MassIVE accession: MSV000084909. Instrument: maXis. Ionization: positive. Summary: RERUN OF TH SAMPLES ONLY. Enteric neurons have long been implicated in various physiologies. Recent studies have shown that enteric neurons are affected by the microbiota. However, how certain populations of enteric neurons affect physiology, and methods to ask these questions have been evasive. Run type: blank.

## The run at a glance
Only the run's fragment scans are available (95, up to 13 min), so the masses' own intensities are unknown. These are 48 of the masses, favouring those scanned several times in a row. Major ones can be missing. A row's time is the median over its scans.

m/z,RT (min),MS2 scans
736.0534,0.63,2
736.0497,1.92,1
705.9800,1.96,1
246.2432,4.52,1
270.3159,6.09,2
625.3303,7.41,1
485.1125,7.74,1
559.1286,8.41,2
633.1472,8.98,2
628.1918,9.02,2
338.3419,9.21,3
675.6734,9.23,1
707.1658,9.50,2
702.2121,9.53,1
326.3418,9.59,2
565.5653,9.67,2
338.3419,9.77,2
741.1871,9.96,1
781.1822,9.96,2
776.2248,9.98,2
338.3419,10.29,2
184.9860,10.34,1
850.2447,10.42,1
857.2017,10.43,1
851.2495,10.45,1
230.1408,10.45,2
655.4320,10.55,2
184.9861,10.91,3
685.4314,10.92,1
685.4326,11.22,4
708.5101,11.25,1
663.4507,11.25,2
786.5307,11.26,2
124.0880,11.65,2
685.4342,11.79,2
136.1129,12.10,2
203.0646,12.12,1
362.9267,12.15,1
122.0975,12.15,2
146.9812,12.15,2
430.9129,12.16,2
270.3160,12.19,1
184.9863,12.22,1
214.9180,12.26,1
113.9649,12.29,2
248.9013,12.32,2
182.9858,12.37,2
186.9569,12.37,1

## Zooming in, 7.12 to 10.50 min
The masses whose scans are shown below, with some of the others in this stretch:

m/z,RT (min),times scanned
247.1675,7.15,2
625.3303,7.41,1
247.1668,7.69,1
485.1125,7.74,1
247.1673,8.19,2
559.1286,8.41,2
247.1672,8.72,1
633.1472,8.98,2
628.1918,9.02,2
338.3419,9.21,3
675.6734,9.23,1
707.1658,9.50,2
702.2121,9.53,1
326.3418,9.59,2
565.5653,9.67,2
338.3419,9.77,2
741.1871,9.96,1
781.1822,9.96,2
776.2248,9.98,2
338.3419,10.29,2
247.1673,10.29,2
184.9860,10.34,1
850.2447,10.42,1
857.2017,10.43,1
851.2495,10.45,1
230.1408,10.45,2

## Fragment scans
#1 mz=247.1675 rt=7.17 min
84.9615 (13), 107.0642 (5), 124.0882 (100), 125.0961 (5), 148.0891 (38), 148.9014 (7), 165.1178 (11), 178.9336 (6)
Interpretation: Ion formula probably C12H19N6+. Estimated probability 0.74.
Assigned peaks:
124.0882 = C6H10N3+

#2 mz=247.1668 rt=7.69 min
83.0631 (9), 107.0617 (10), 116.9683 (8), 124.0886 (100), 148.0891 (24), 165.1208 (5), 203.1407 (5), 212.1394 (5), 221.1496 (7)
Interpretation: Ion formula probably C12H19N6+. Some main peaks are unassigned, so the spectrum may be mixed.

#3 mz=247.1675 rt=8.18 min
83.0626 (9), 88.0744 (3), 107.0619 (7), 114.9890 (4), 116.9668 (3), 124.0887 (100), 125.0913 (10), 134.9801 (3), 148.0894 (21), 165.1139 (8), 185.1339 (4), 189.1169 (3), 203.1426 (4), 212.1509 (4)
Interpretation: Ion formula probably C12H19N6+. Some main peaks are unassigned, so the spectrum may be mixed.

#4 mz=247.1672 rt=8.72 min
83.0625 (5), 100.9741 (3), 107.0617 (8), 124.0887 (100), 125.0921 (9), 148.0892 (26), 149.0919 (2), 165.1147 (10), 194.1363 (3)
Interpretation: Ion formula probably C12H19N6+. Some main peaks are unassigned, so the spectrum may be mixed.

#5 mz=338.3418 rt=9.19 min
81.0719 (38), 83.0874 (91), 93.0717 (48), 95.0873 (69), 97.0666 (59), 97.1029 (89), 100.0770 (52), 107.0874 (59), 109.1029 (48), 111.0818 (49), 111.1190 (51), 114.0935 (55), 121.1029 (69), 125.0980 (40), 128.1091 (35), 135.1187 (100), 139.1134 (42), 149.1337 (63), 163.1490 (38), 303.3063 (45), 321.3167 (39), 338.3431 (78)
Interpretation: Tentatively the lipid FA 22:1 amide (C22H43NO, [M+H]+). Some main peaks are unassigned, so the spectrum may be mixed.

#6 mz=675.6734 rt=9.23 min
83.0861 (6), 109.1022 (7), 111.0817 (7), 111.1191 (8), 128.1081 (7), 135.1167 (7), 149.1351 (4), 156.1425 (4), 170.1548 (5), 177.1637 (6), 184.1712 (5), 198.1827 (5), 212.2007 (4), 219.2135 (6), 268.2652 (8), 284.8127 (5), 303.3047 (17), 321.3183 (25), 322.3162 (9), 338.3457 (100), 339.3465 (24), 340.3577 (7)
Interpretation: Appears at about the same time as scan 5, and together they fit one molecule, C22H43NO, as [M+H]+ there and [2M+H]+ here. That would make the ion C44H87N2O2+.

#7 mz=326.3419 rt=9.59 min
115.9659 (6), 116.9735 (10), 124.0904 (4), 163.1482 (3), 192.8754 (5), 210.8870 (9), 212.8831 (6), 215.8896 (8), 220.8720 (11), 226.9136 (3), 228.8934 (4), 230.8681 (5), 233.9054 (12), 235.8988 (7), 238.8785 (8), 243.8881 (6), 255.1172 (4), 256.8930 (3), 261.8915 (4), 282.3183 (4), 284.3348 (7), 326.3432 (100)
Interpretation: Ion formula probably C21H44NO+. A better scan would help confirm this.

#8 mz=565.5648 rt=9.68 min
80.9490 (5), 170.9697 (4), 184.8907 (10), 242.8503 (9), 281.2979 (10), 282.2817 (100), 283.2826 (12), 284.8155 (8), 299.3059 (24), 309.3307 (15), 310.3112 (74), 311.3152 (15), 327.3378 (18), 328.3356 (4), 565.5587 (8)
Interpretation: The ion is C36H73N2O2+.

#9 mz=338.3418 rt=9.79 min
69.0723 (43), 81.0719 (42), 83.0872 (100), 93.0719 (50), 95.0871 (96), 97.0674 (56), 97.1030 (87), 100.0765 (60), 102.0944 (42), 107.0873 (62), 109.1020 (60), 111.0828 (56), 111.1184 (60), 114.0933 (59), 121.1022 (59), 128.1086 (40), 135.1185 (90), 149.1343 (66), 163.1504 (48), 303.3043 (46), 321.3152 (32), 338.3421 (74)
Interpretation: The ion is C22H44NO+. Some main peaks are unassigned, so the spectrum may be mixed.

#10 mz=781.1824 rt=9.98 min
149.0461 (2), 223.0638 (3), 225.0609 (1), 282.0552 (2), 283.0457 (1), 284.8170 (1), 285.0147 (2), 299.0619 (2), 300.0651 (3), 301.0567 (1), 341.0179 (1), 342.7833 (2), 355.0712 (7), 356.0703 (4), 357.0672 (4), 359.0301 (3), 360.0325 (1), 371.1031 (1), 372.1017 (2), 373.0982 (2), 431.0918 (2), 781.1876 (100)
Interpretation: Likely siloxane background ion. A better scan would help confirm this. Estimated probability 0.93.

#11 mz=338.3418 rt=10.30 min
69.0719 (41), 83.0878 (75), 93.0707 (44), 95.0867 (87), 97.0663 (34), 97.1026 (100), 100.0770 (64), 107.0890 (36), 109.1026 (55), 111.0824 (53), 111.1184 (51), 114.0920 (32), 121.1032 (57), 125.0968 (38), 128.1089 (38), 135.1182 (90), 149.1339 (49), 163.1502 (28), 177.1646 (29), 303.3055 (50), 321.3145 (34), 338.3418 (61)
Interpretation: Likely formula C22H43NO ([M+H]+, ion C22H44NO+).

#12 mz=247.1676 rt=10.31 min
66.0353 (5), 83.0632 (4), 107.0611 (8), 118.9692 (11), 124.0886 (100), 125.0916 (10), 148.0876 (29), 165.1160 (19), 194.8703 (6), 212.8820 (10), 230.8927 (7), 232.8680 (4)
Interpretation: Ion formula probably C12H19N6+. A better scan would help confirm this. Some main peaks are unassigned, so the spectrum may be mixed.

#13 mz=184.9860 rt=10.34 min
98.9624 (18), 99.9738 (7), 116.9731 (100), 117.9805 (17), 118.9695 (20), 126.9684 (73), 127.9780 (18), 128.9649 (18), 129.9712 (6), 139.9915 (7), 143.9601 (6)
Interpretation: Likely inorganic or metal-containing ion. Estimated probability 0.80.

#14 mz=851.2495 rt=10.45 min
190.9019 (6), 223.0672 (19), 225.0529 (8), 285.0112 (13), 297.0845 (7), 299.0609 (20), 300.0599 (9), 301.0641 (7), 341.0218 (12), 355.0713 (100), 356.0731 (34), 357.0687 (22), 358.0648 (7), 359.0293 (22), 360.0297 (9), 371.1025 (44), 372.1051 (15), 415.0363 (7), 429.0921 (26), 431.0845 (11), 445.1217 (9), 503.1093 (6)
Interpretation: Likely siloxane background ion. Estimated probability 0.95.

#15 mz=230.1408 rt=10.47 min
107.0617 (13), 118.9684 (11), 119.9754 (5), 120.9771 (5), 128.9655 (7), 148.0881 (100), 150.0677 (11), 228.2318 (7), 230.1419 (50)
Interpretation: Ion formula probably C12H16N5+. Estimated probability 0.59.
Assigned peaks:
107.0617 = C6H7N2+
148.0881 = C8H10N3+ (C4H6N2 lost)

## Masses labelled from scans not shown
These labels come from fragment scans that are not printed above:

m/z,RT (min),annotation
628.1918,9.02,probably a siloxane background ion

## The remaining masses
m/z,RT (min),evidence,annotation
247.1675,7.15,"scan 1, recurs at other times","tentatively C12H19N6+ (perhaps background, or a peak's tail)"
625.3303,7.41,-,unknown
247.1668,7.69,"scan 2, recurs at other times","tentatively C12H19N6+ (the spectrum may be mixed) (perhaps background, or a peak's tail)"
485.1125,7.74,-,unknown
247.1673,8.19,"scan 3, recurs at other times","tentatively C12H19N6+ (the spectrum may be mixed) (perhaps background, or a peak's tail)"
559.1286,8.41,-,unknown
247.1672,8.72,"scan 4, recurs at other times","tentatively C12H19N6+ (the spectrum may be mixed) (perhaps background, or a peak's tail)"
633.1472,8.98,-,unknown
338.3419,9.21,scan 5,"tentatively FA 22:1 amide, C22H43NO [M+H]+ (the spectrum may be mixed), usually a lab contaminant"
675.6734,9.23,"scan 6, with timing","probably [2M+H]+ of the molecule that gives 338.3419 (tentatively FA 22:1 amide), usually a lab contaminant"
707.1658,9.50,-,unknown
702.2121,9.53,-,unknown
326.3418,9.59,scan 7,tentatively C21H44NO+
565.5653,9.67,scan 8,probably C36H73N2O2+
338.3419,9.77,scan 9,probably C22H44NO+ (the spectrum may be mixed)
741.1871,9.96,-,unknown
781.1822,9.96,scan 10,probably a siloxane background ion
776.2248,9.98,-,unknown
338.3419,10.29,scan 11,probably C22H43NO [M+H]+
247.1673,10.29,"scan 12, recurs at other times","tentatively C12H19N6+ (the spectrum may be mixed) (perhaps background, or a peak's tail)"
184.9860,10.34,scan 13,probably an inorganic or metal-containing ion
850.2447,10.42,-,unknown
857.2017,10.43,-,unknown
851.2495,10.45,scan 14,probably a siloxane background ion
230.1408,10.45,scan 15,tentatively C12H16N5+

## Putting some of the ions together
- At 9.21 min, 2 masses probably come from one molecule, tentatively FA 22:1 amide (C22H43NO), usually a lab contaminant: 338.3419 [M+H]+ and 675.6734 [2M+H]+.